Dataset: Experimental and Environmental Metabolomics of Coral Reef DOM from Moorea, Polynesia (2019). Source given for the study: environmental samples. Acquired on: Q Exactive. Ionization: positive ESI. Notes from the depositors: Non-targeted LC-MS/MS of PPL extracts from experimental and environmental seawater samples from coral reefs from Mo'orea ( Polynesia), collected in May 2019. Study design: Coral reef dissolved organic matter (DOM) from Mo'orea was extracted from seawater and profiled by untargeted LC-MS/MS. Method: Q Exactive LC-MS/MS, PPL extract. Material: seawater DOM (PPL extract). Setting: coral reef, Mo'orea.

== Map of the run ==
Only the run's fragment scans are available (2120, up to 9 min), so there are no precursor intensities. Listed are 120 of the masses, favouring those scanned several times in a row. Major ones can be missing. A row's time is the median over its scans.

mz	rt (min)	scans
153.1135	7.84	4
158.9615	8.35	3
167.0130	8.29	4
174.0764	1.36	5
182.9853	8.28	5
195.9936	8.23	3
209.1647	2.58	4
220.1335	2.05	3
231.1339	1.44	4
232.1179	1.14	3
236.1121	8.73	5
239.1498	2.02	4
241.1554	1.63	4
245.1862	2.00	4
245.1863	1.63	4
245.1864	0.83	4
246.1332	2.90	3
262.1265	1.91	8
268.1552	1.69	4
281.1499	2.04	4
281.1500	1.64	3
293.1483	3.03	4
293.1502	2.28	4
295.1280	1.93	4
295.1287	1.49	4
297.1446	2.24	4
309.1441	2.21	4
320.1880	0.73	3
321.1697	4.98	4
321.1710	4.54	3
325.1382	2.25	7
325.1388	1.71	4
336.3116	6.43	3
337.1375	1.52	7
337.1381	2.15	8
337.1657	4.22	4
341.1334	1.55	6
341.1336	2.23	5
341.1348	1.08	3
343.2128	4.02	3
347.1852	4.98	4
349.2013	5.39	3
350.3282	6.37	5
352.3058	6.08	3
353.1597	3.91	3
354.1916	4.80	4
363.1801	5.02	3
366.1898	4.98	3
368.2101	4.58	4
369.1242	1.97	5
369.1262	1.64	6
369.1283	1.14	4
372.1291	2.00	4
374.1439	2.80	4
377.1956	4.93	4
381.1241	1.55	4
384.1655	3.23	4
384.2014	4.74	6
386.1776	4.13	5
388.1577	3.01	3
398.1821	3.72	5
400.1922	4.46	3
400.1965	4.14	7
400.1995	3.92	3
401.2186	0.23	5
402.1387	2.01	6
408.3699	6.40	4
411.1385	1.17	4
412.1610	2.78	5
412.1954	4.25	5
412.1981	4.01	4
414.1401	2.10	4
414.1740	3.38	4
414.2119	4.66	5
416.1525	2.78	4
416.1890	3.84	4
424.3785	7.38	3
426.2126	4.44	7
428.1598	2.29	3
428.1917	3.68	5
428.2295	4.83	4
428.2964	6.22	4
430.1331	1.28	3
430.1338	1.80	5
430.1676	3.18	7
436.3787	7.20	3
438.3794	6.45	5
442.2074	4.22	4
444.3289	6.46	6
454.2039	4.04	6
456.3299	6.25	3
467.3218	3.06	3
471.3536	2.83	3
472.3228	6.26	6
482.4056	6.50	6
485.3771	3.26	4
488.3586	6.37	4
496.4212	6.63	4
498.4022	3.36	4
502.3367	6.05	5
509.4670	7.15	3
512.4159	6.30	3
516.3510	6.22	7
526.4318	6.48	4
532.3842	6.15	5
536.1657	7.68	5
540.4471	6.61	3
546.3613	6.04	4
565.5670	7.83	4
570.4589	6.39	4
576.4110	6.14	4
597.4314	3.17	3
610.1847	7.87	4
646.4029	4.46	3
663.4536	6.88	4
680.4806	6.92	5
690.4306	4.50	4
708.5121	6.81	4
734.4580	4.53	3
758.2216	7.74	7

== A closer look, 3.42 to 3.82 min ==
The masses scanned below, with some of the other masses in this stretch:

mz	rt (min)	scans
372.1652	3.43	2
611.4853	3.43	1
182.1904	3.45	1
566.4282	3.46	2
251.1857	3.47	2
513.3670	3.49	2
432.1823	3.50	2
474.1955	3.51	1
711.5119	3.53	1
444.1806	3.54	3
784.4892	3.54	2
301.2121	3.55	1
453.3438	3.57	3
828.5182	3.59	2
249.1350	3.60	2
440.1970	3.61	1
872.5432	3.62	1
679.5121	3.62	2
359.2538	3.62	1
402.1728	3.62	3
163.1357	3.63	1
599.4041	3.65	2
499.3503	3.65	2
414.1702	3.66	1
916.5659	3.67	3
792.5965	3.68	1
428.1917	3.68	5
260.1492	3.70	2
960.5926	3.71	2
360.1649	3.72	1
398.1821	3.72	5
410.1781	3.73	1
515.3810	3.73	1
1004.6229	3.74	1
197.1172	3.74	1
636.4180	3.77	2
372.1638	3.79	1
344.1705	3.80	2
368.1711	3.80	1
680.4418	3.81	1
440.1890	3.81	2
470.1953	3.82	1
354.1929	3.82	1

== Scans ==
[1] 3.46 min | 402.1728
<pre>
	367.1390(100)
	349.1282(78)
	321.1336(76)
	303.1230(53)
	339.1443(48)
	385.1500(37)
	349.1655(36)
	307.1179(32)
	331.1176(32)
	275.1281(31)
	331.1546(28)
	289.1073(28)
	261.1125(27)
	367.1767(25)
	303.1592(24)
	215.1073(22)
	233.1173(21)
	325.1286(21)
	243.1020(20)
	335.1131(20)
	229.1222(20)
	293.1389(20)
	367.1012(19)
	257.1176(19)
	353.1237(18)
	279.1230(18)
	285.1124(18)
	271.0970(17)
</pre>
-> Likely calcium adduct ion: CaC13H34N2O7S+.

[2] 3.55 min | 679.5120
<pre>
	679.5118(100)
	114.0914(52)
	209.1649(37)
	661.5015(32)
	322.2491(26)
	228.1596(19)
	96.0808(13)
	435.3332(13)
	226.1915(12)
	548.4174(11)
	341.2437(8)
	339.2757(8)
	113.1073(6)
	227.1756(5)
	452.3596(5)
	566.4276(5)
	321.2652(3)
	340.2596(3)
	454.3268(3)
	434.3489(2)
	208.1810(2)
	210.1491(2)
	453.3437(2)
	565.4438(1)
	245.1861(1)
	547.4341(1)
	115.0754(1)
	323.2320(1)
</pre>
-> Precursor loses H2O to 661.5015. Best ion formula, uncertain: C36H67N6O6+. Likely class: Lactams. This scan alone may not settle the call.

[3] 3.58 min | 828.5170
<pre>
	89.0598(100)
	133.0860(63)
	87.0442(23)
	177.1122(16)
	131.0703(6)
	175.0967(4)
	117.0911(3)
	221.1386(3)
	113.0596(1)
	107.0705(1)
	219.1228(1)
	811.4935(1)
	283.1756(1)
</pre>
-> [M+NH4]+ of C36H74O19, probably OCCOCCOCCOCCOCCOCCOCCOCCOCCOCCOCCOCCOCCOCCOCCOCCOCCOCCO. Likely class: Organooxygen compounds.
Ranked candidates for C36H74O19 [M+NH4]+: OCCOCCOCCOCCOCCOCCOCCOCCOCCOCCOCCOCCOCCOCCOCCOCCOCCOCCO: 0.70; not listed: 0.30

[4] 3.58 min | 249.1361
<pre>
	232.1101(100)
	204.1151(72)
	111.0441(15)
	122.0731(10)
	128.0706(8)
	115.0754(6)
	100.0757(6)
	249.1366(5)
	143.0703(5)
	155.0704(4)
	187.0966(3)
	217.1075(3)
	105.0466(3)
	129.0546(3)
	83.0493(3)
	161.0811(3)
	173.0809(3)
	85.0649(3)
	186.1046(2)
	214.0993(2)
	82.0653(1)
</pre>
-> Precursor loses NH3 to 232.1101, CH3NO to 204.1151. Likely formula C11H21ClN2O2 ([M+H]+, ion C11H22ClN2O2+). Likely class: Fatty Acyls.
Ranked candidates for C11H21ClN2O2 [M+H]+: NC(=O)CCCCC(=O)NCCCCCCl (in silico): 0.21; not listed: 0.79

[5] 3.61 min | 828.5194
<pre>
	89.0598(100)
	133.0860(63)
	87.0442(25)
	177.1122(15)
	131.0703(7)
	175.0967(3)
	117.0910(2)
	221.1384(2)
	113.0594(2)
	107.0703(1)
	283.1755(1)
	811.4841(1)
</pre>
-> [M+NH4]+ of C36H74O19, probably OCCOCCOCCOCCOCCOCCOCCOCCOCCOCCOCCOCCOCCOCCOCCOCCOCCOCCO. Likely class: Organooxygen compounds.
Ranked candidates for C36H74O19 [M+NH4]+: OCCOCCOCCOCCOCCOCCOCCOCCOCCOCCOCCOCCOCCOCCOCCOCCOCCOCCO: 0.70; not listed: 0.30

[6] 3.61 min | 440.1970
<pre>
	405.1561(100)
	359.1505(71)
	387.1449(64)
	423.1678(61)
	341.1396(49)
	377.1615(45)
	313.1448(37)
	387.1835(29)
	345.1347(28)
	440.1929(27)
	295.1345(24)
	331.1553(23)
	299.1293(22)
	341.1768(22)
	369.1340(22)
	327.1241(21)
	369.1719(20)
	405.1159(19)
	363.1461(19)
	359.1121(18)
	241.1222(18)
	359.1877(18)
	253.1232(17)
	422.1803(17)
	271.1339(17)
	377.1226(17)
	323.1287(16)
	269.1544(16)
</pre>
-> Formula: undetermined. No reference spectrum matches.

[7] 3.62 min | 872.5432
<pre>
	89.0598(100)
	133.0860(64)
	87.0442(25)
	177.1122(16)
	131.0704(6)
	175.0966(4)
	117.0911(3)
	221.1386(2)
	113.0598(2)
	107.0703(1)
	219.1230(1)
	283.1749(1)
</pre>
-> [M+NH4]+ of C38H78O20, probably OCCOCCOCCOCCOCCOCCOCCOCCOCCOCCOCCOCCOCCOCCOCCOCCOCCOCCOCCO. Likely class: Organooxygen compounds.
Ranked candidates for C38H78O20 [M+NH4]+: OCCOCCOCCOCCOCCOCCOCCOCCOCCOCCOCCOCCOCCOCCOCCOCCOCCOCCOCCO: 0.73; not listed: 0.27

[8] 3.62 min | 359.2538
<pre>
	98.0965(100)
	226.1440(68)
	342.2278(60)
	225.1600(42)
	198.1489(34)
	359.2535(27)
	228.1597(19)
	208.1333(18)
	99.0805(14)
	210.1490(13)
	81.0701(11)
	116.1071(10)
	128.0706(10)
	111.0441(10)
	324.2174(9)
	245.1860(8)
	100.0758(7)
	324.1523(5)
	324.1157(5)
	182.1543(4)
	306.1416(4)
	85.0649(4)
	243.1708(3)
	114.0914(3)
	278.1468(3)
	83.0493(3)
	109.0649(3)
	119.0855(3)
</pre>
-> Likely formula C18H34N2O5 ([M+H]+, ion C18H35N2O5+).

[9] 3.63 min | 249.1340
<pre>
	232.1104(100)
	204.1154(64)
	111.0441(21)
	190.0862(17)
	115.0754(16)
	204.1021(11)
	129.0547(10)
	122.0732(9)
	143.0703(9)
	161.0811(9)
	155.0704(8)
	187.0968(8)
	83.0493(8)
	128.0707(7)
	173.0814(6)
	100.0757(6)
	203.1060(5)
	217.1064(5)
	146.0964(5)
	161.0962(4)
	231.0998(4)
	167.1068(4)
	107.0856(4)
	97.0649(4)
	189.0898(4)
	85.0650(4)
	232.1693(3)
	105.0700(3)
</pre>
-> Best ion formula, uncertain: C11H21O6+. The call may need more than this one scan.

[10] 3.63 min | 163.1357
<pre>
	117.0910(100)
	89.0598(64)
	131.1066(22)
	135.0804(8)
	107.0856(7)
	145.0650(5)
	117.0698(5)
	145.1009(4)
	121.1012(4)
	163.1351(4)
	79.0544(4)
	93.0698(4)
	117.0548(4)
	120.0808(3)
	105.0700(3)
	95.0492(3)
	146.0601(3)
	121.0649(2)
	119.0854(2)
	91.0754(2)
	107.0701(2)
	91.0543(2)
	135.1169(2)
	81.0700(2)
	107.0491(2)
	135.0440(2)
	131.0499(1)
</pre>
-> Low-mass fragments fit 107.0856 C8H11+. Formula: undetermined. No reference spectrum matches.

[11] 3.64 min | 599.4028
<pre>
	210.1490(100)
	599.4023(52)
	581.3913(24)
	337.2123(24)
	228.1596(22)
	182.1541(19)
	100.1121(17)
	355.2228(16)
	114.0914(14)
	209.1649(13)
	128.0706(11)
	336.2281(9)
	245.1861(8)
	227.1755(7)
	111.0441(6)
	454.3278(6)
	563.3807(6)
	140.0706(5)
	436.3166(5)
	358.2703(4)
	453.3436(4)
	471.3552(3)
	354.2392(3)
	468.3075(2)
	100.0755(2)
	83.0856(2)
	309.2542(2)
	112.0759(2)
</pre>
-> Precursor loses H2O to 581.3913. [M+H]+ of C30H54N4O8; a weak lead is O=C(O)CCCCCNC(=O)CCCCCNC(=O)CCCCCNC(=O)CCCCCNC(=O)CCCCC(=O)O or something close to it. Likely class: Fatty Acyls.
Ranked candidates for C30H54N4O8 [M+H]+: O=C(O)CCCCCNC(=O)CCCCCNC(=O)CCCCCNC(=O)CCCCCNC(=O)CCCCC(=O)O: 0.13; not listed: 0.87

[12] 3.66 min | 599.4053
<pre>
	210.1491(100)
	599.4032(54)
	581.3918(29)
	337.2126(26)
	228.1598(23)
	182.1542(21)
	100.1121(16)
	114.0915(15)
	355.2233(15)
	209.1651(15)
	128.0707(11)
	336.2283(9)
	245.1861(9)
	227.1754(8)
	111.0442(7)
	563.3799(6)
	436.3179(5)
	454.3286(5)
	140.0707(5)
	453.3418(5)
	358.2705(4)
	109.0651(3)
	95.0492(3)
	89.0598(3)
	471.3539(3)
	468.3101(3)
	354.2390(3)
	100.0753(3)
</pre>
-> [M+H]+ of C30H54N4O8; a weak lead is O=C(O)CCCCCNC(=O)CCCCCNC(=O)CCCCCNC(=O)CCCCCNC(=O)CCCCC(=O)O or something close to it. Likely class: Fatty Acyls.
Ranked candidates for C30H54N4O8 [M+H]+: O=C(O)CCCCCNC(=O)CCCCCNC(=O)CCCCCNC(=O)CCCCCNC(=O)CCCCC(=O)O: 0.13; not listed: 0.87

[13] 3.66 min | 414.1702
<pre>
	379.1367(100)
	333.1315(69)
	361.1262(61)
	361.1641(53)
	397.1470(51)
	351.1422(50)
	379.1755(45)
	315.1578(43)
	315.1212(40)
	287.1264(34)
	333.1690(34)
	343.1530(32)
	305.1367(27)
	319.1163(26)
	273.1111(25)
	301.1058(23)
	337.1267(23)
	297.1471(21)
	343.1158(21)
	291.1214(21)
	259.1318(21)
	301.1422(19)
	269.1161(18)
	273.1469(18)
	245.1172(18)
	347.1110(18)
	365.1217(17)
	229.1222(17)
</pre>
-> Reads as metal adduct ion.

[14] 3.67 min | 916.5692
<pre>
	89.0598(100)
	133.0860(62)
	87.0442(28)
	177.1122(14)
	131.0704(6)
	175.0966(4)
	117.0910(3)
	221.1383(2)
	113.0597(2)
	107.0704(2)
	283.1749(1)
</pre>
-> [M+NH4]+ of C40H82O21, probably OCCOCCOCCOCCOCCOCCOCCOCCOCCOCCOCCOCCOCCOCCOCCOCCOCCOCCOCCOCCO. Likely class: Organooxygen compounds.
Ranked candidates for C40H82O21 [M+NH4]+: OCCOCCOCCOCCOCCOCCOCCOCCOCCOCCOCCOCCOCCOCCOCCOCCOCCOCCOCCOCCO: 0.77; not listed: 0.23

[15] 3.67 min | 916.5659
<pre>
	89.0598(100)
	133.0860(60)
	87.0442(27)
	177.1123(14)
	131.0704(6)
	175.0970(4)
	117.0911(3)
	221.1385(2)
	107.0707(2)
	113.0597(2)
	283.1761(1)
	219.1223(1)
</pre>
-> [M+NH4]+ of C40H82O21, probably OCCOCCOCCOCCOCCOCCOCCOCCOCCOCCOCCOCCOCCOCCOCCOCCOCCOCCOCCOCCO. Likely class: Organooxygen compounds.
Ranked candidates for C40H82O21 [M+NH4]+: OCCOCCOCCOCCOCCOCCOCCOCCOCCOCCOCCOCCOCCOCCOCCOCCOCCOCCOCCOCCO: 0.77; not listed: 0.23

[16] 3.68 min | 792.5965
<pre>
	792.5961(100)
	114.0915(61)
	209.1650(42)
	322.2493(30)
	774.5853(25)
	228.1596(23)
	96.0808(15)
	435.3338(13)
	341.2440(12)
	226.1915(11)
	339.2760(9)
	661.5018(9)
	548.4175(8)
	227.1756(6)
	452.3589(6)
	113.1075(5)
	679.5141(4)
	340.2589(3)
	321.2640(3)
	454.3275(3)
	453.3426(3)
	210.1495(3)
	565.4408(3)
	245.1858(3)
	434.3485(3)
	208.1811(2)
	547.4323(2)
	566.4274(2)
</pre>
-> Precursor loses H2O to 774.5853. Low-mass fragments fit 114.0915 C6H12NO+, 113.1075 C6H13N2+, 96.0808 C6H10N+. Formula: undetermined. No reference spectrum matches.

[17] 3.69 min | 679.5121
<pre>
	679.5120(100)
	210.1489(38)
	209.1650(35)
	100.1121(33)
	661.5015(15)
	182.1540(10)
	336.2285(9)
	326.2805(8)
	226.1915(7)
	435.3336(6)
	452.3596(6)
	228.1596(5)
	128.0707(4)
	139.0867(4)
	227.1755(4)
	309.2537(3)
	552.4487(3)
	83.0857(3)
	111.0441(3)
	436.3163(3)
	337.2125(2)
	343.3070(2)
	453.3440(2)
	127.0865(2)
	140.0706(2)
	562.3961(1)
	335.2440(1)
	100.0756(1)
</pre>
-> Precursor loses H2O to 661.5015. [M+H]+ of C36H66N6O6; a weak lead is O=C1CCCCC(=O)NCCCCCCNC(=O)CCCCC(=O)NCCCCCCNC(=O)CCCCC(=O)NCCCCCCN1 or something close to it. Likely class: Lactams.
Ranked candidates for C36H66N6O6 [M+H]+: O=C1CCCCC(=O)NCCCCCCNC(=O)CCCCC(=O)NCCCCCCNC(=O)CCCCC(=O)NCCCCCCN1: 0.35; not listed: 0.65

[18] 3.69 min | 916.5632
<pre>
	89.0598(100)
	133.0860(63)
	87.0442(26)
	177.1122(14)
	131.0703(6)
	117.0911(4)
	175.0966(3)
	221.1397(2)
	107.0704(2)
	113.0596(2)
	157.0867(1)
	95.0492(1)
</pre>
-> Low-mass fragments fit 133.0860 C6H13O3+, 131.0703 C6H11O3+, 89.0598 C4H9O2+, 87.0442 C4H7O2+. Formula: undetermined. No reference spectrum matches.

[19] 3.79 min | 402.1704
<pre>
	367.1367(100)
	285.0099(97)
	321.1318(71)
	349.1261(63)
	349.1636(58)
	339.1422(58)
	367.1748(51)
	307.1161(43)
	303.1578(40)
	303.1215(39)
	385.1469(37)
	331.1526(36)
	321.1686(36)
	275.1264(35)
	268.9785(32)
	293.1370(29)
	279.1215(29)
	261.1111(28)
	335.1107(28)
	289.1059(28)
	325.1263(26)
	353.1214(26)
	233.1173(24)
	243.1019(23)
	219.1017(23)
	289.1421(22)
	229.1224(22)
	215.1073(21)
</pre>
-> Likely calcium adduct ion: CaC16H32N3O4S+.

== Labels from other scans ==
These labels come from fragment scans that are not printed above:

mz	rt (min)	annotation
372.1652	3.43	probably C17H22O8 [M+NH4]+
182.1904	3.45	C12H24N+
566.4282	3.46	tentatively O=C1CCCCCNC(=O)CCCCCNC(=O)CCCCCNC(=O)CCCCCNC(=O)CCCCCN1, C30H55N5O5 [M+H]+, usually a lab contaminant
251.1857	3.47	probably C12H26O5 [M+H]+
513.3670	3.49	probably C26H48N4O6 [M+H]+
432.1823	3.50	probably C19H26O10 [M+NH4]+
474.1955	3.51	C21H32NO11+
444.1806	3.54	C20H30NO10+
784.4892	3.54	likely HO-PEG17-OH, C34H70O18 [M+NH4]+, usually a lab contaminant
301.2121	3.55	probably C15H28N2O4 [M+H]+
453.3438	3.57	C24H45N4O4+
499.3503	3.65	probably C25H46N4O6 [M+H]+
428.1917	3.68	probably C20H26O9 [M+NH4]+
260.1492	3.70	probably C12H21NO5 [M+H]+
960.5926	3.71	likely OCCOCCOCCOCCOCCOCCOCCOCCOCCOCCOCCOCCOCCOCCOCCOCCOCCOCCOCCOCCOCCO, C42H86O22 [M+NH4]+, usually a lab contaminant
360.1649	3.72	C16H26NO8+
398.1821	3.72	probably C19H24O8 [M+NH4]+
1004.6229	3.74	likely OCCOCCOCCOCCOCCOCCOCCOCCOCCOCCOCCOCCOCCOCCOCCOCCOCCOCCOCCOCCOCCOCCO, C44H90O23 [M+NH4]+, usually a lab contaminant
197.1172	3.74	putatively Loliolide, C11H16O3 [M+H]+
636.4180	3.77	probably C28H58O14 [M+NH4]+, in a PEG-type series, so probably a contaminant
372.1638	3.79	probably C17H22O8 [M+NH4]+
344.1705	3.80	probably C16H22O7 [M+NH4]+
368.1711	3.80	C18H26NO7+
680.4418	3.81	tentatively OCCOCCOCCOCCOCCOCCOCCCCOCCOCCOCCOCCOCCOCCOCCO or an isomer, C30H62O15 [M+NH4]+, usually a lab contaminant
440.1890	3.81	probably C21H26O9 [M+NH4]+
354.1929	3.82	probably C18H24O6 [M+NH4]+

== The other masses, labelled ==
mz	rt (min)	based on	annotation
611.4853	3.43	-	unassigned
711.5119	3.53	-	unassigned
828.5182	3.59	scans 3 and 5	likely OCCOCCOCCOCCOCCOCCOCCOCCOCCOCCOCCOCCOCCOCCOCCOCCOCCOCCO, C36H74O19 [M+NH4]+, usually a lab contaminant
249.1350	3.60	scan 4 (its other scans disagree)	probably C11H21ClN2O2 [M+H]+
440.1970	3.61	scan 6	unassigned
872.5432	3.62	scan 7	likely OCCOCCOCCOCCOCCOCCOCCOCCOCCOCCOCCOCCOCCOCCOCCOCCOCCOCCOCCO, C38H78O20 [M+NH4]+, usually a lab contaminant
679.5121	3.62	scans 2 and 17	tentatively O=C1CCCCC(=O)NCCCCCCNC(=O)CCCCC(=O)NCCCCCCNC(=O)CCCCC(=O)NCCCCCCN1 or an isomer, C36H66N6O6 [M+H]+, usually a lab contaminant
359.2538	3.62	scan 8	probably C18H34N2O5 [M+H]+
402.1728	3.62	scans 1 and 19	probably a calcium adduct ion
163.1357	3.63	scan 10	unassigned
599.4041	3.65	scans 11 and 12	tentatively O=C(O)CCCCCNC(=O)CCCCCNC(=O)CCCCCNC(=O)CCCCCNC(=O)CCCCC(=O)O or an isomer, C30H54N4O8 [M+H]+, usually a lab contaminant
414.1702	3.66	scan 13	probably a metal adduct ion
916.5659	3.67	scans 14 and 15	likely OCCOCCOCCOCCOCCOCCOCCOCCOCCOCCOCCOCCOCCOCCOCCOCCOCCOCCOCCOCCO, C40H82O21 [M+NH4]+, usually a lab contaminant
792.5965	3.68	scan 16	unassigned
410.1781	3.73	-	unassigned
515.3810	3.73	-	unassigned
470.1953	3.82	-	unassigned